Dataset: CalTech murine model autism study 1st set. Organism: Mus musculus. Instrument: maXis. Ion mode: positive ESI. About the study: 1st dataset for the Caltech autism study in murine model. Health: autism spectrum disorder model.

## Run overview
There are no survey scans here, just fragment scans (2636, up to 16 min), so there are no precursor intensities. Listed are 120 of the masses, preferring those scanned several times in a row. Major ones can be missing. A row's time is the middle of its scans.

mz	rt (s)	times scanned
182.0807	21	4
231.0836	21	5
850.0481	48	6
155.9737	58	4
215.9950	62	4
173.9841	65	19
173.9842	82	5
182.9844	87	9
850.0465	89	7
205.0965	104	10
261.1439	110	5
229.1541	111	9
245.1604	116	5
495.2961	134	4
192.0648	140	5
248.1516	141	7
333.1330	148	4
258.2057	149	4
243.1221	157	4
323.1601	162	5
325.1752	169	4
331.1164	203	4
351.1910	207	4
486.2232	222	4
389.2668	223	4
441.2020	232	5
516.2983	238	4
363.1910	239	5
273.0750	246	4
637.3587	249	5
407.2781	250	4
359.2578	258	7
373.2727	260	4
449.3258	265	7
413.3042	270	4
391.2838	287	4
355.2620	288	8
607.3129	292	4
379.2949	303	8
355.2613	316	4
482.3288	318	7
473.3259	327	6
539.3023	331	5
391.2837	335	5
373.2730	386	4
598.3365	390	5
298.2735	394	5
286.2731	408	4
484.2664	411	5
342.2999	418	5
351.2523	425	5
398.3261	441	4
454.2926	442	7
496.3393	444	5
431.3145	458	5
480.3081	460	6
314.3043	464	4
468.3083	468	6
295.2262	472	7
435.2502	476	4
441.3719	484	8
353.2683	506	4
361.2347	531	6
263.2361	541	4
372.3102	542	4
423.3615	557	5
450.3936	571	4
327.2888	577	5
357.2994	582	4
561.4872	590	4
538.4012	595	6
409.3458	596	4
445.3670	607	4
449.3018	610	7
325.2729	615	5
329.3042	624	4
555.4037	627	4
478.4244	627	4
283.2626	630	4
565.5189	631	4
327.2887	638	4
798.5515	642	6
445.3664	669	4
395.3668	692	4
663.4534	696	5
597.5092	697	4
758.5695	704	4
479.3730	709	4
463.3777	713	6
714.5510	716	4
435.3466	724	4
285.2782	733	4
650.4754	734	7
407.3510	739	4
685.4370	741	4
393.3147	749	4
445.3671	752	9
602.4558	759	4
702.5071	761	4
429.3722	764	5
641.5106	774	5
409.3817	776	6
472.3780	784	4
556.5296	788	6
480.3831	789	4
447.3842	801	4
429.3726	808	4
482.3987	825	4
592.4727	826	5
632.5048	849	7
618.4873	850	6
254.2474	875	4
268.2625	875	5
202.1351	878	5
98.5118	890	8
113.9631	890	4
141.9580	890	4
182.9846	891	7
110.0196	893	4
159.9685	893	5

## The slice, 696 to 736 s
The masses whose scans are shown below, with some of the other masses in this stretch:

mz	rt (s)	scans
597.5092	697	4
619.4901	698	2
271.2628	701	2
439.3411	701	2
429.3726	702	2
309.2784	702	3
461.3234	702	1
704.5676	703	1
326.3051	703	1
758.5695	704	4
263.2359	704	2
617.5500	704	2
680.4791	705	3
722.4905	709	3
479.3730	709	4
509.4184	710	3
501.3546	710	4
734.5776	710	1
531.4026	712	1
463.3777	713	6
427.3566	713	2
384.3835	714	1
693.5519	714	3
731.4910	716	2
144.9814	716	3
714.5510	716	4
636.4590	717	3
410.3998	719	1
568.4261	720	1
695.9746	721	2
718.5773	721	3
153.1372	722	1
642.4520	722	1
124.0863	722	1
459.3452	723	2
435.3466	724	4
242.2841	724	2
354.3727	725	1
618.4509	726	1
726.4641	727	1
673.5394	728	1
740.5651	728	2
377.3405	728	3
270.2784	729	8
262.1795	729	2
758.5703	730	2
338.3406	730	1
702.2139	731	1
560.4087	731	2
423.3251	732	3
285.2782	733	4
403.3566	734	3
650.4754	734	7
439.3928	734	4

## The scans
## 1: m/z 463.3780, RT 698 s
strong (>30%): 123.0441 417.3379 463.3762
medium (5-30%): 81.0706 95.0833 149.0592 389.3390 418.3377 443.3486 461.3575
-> Ion formula probably C29H51O4+.

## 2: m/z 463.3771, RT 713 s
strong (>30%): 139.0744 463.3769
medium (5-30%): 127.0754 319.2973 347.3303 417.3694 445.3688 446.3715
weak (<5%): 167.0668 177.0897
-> Likely formula C29H50O4 ([M+H]+, ion C29H51O4+). Estimated probability 0.84.
Ranked candidates for C29H50O4 [M+H]+:
Alpha-Tocospiro A, CC(=O)C1(O)C(C)=C(C)C(=O)C12CCC(C)(CCCC(C)CCCC(C)CCCC(C)C)O2 15%
CC(=O)C12OC(C)(CCCC(C)CCCC(C)CCCC(C)C)CCC1(O)C(=O)C(C)=C2C 9%
CC1=C(CCC(C)(O)CCCC(C)CCCC(C)CCCC(C)C)C(=O)C2(C)OC2(C)C1=O 5%
CC1=C(C)C(=O)C2(C)OC(C)(CCCC(C)CCCC(C)CCCC(C)C)CCC2(O)C1=O 4%
CC1=C(C)C(=O)C2(CCC(C)(O)CCCC(C)CCCC(C)CCCC(C)C)OC2(C)C1=O 4%
something else 63%
Peak assignments:
463.3769 precursor
417.3694 C28H49O2+ (CH2O2 lost)
347.3303 C24H43O+
319.2973 C22H39O+
177.0897 C11H13O2+
139.0744 C8H11O2+
127.0754 C7H11O2+

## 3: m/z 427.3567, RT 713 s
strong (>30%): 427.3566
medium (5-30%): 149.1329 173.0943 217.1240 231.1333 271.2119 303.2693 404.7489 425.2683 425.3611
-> Ion formula probably C29H47O2+.

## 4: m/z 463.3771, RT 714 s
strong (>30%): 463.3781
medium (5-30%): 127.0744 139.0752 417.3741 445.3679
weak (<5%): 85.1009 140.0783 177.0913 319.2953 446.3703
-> Ion formula C29H51O4+; adduct and structure open. A better scan would help confirm this. Estimated probability 0.94.
Peak assignments:
463.3781 precursor
445.3679 C29H49O3+ (H2O lost)
177.0913 C11H13O2+
139.0752 C8H11O2+
127.0744 C7H11O2+
85.1009 C6H13+

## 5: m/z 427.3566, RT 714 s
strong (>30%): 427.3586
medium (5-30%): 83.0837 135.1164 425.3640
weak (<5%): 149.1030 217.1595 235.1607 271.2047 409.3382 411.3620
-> Small ions: 135.1164 C10H15+. No confident formula. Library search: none.

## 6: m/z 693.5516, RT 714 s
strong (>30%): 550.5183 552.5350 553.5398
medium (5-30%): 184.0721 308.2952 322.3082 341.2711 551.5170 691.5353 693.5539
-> Ion formula C37H78N2O7P+; adduct and structure open. Estimated probability 0.98.
Peak assignments:
693.5539 precursor
552.5350 C35H70NO3+
550.5183 C35H68NO3+
322.3082 C21H40NO+
308.2952 C20H38NO+
184.0721 C5H15NO4P+

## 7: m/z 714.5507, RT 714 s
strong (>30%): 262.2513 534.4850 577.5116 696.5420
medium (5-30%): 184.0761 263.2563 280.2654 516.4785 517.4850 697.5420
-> Likely formula C40H75NO9 ([M+H]+, ion C40H76NO9+). Estimated probability 0.92. Likely class: Sphingolipids.
Peak assignments:
696.5420 C40H74NO8+ (H2O lost)
534.4850 C34H64NO3+
517.4850 C34H63NO2+•
262.2513 C18H32N+

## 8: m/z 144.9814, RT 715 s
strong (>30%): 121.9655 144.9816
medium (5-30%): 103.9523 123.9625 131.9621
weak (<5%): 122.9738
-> Likely inorganic or metal-containing ion. Estimated probability 0.80.

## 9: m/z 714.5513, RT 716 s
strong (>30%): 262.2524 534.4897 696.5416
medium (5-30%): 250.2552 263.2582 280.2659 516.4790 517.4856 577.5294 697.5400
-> Likely formula C40H75NO9 ([M+H]+, ion C40H76NO9+). A better scan would help confirm this. Estimated probability 0.86.
Peak assignments:
696.5416 C40H74NO8+ (H2O lost)
517.4856 C34H63NO2+•
262.2524 C18H32N+

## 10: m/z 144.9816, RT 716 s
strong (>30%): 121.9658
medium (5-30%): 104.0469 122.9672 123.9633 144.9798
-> Likely inorganic or metal-containing ion. Estimated probability 0.80.

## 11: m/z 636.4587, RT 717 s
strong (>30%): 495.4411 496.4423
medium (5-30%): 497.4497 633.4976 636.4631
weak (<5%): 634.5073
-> Level 3: PE 28:0 | C33H66NO8P | [M+H]+.
Peak assignments:
636.4631 precursor
495.4411 C31H59O4+

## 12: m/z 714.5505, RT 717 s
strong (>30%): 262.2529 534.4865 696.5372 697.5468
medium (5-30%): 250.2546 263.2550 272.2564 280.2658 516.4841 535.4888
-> A weak lead: HexCer 34:2;O3, C40H75NO9, [M+H]+. Estimated probability 0.59.
Peak assignments:
697.5468 C40H75NO8+•
696.5372 C40H74NO8+ (H2O lost)
534.4865 C34H64NO3+
272.2564 C16H34NO2+
262.2529 C18H32N+

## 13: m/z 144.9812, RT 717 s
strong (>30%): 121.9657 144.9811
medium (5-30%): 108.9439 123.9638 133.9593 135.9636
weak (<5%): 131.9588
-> Likely inorganic or metal-containing ion. Estimated probability 0.80.

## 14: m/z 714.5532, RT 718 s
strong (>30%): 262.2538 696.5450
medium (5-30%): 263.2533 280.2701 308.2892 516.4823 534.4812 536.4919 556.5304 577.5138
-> Ion formula probably C40H76NO9+. A better scan would help confirm this.

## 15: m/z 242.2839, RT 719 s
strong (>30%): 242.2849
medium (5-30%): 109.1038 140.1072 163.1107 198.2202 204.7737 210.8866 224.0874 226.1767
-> Ion formula C16H36N+; adduct and structure open.

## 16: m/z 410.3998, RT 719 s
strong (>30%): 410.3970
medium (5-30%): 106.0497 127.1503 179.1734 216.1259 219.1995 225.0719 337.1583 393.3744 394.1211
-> Ion formula probably C26H52NO2+. A better scan would help confirm this.

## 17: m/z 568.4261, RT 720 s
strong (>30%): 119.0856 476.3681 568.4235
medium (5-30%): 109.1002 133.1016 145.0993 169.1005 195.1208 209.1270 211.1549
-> Small ions: 169.1005 C13H13+, 119.0856 C9H11+, 109.1002 C8H13+. No confident formula. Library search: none.

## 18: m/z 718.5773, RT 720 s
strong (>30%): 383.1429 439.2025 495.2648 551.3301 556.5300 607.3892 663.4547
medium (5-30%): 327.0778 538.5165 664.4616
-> Ion formula probably C40H80NO9+. Much of the strong signal is not assigned to this ion.

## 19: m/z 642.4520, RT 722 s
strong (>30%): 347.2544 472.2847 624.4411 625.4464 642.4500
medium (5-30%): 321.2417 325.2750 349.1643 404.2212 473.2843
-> Precursor loses H2O to 624.4411. No confident formula. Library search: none.

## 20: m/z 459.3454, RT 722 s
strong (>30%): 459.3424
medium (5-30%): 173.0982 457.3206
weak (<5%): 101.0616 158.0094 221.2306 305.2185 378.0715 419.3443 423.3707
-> No confident formula. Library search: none.

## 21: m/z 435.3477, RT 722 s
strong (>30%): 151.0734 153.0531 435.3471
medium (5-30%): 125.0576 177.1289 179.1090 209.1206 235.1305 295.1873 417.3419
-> Ion formula probably C27H47O4+. A better scan would help confirm this.

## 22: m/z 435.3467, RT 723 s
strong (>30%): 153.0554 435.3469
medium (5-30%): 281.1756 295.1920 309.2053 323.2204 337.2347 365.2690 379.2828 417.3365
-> Ion formula probably C27H47O4+. Estimated probability 0.78.
Peak assignments:
435.3469 precursor
417.3365 C27H45O3+ (H2O lost)
379.2828 C23H39O4+ (C4H8 lost)
365.2690 C22H37O4+ (C5H10 lost)
337.2347 C20H33O4+ (C7H14 lost)
323.2204 C19H31O4+
309.2053 C18H29O4+

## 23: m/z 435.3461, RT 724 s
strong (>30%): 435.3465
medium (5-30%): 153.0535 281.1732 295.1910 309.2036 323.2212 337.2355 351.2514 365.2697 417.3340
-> Ion formula probably C27H47O4+. Estimated probability 0.78.
Peak assignments:
435.3465 precursor
417.3340 C27H45O3+ (H2O lost)
351.2514 C21H35O4+ (C6H12 lost)
337.2355 C20H33O4+ (C7H14 lost)
323.2212 C19H31O4+
309.2036 C18H29O4+
281.1732 C16H25O4+
153.0535 C8H9O3+

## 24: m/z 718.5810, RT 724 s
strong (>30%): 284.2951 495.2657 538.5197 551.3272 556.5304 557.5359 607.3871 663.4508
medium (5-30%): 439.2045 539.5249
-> Probably HexCer 34:0;O3, C40H79NO9, as [M+H]+. Estimated probability 0.90.
Peak assignments:
556.5304 C34H70NO4+
538.5197 C34H68NO3+
284.2951 C18H38NO+

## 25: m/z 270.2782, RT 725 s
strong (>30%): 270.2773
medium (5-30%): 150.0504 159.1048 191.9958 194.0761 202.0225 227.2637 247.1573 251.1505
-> Ion formula probably C17H36NO+. A better scan would help confirm this.

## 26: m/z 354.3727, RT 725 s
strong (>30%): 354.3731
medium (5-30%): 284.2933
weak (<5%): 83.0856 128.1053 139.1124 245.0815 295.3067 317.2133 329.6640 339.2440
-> Ion formula probably C23H48NO+.

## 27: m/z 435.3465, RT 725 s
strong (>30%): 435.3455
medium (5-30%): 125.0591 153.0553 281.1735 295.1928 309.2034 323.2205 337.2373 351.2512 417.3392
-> Ion formula probably C27H47O4+. A better scan would help confirm this.

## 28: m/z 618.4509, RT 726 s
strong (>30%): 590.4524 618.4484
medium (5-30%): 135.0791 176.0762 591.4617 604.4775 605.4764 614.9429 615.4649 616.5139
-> Ion formula probably C40H60NO4+. A better scan would help confirm this.

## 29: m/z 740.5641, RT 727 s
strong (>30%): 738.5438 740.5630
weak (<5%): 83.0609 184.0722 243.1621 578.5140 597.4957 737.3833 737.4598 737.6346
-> Ion formula probably C40H79NNaO9+. Another ion of the same compound would help confirm this.

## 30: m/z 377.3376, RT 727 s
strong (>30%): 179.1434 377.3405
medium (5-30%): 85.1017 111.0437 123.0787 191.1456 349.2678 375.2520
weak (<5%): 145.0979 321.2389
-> Small ions: 111.0437 C6H7O2+, 85.1017 C6H13+. No confident formula. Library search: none.

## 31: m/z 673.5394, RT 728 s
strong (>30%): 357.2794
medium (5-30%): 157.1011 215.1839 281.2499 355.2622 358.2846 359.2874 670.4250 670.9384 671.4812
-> [M+H]+ of C42H72O6; probably CCCCCCCCC=CCCCCCCCC(=O)OC1CCC2(C)C(C1)CC(O)C1C2CC(O)C2(C)C(C(C)CCC(=O)O)CCC12 or a near isomer.

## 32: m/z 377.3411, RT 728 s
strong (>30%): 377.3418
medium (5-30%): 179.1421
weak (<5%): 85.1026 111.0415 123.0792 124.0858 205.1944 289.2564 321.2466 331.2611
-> Ion formula probably C25H45O2+.

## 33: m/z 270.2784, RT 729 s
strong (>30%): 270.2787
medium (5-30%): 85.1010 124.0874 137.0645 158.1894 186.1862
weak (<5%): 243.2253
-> Ion formula probably C17H36NO+.

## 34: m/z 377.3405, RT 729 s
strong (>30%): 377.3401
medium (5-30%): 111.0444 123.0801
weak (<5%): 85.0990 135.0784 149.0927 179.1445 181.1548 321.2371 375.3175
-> Ion formula probably C25H45O2+.

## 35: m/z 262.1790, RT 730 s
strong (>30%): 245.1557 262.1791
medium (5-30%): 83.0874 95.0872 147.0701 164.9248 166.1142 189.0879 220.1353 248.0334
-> Ion formula probably C16H24NO2+. A better scan would help confirm this.

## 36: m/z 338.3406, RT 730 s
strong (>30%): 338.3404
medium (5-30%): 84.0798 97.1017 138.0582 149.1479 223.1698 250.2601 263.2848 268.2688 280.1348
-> Ion formula probably C22H44NO+. A better scan would help confirm this.

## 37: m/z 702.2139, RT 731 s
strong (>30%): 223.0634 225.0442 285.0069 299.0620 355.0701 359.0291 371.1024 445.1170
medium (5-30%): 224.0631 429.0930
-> Likely siloxane background ion. Estimated probability 0.95.

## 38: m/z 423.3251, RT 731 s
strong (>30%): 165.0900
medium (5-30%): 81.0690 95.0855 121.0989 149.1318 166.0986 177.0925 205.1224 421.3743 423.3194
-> Ion formula probably C29H43O2+. Estimated probability 0.89.
Ranked candidates:
CC(C)=CCCC(C)=CC=CC(C)=CCCC1(C)CCc2c(C)c(O)c(C)c(C)c2O1 as [M+H]+ 19%
Vatiquinone, CC(C)=CCCC(C)=CCCC(C)=CCCC(C)(O)CCC1=C(C)C(=O)C(C)=C(C)C1=O as [M+H-H2O]+ 4%
something else 77%
Peak assignments:
205.1224 C13H17O2+
165.0900 C10H13O2+
149.1318 C11H17+
95.0855 C7H11+
81.0690 C6H9+

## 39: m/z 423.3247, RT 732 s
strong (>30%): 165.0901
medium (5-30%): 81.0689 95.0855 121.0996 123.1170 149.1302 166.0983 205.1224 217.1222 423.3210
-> Ion formula C29H43O2+; adduct and structure open. Estimated probability 1.00.
Peak assignments:
423.3210 precursor
217.1222 C14H17O2+
205.1224 C13H17O2+
166.0983 C10H14O2+•
165.0901 C10H13O2+
123.1170 C9H15+
95.0855 C7H11+
81.0689 C6H9+

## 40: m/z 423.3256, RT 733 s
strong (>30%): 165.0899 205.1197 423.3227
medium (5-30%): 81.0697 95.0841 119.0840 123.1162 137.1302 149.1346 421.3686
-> Ion formula probably C29H43O2+. A better scan would help confirm this. Estimated probability 0.81.
Ranked candidates for C29H42O2 [M+H]+:
CC(C)=CCCC(C)=CC=CC(C)=CCCC1(C)CCc2c(C)c(O)c(C)c(C)c2O1 12%
something else 88%
Peak assignments:
423.3227 precursor
165.0899 C10H13O2+
123.1162 C9H15+
81.0697 C6H9+

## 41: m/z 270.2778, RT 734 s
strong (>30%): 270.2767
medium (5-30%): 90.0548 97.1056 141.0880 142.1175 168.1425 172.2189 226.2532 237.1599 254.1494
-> Ion formula probably C17H36NO+. A better scan would help confirm this.

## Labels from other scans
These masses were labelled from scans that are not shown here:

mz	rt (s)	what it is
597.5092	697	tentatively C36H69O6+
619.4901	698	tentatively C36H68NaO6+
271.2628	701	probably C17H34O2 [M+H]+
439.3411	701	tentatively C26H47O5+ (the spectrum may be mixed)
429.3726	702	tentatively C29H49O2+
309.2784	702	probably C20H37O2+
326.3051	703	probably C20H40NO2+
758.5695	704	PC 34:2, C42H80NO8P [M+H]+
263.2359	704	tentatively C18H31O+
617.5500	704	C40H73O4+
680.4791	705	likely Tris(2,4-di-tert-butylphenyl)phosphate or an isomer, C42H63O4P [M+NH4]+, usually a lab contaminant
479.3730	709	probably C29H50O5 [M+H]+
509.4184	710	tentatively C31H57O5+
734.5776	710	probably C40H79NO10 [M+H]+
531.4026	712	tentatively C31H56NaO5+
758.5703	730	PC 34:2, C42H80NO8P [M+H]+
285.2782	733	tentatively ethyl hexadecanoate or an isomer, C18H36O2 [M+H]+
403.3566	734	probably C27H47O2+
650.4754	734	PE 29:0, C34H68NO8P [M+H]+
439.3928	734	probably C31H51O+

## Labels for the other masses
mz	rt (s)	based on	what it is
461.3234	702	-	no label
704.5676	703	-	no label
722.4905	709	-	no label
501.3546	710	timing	probably [M+Na]+ of the molecule that gives 479.3730 (C29H50O5)
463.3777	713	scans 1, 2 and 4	probably C29H50O4 [M+H]+
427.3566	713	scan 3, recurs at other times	tentatively C29H47O2+ (perhaps background, or a peak's tail)
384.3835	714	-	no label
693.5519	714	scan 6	C37H78N2O7P+
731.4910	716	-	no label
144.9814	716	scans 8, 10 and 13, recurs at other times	probably an inorganic or metal-containing ion (perhaps background, or a peak's tail)
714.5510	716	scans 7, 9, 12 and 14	tentatively HexCer 34:2;O3, C40H75NO9 [M+H]+
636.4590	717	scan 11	PE 28:0, C33H66NO8P [M+H]+
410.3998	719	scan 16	tentatively C26H52NO2+
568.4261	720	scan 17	no label
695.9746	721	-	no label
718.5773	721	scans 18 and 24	likely HexCer 34:0;O3, C40H79NO9 [M+H]+
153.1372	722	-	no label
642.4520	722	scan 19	no label
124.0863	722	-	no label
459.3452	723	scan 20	no label
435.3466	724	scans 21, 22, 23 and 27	tentatively C27H47O4+
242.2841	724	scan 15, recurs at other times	probably C16H36N+ (perhaps background, or a peak's tail)
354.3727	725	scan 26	tentatively C23H48NO+
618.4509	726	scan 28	tentatively C40H60NO4+
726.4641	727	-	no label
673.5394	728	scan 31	likely CCCCCCCCC=CCCCCCCCC(=O)OC1CCC2(C)C(C1)CC(O)C1C2CC(O)C2(C)C(C(C)CCC(=O)O)CCC12 or an isomer, C42H72O6 [M+H]+
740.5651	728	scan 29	tentatively C40H79NNaO9+
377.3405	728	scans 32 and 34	tentatively C25H45O2+
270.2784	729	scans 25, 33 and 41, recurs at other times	tentatively C17H36NO+ (perhaps background, or a peak's tail)
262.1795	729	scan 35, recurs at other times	tentatively C16H24NO2+ (perhaps background, or a peak's tail)
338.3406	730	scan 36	tentatively C22H44NO+
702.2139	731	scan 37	probably a siloxane background ion
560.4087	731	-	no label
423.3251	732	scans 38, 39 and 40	tentatively C29H43O2+

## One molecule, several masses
- At 709 s, 2 masses probably come from one molecule, C29H50O5: 479.3730 [M+H]+ and 501.3546 [M+Na]+.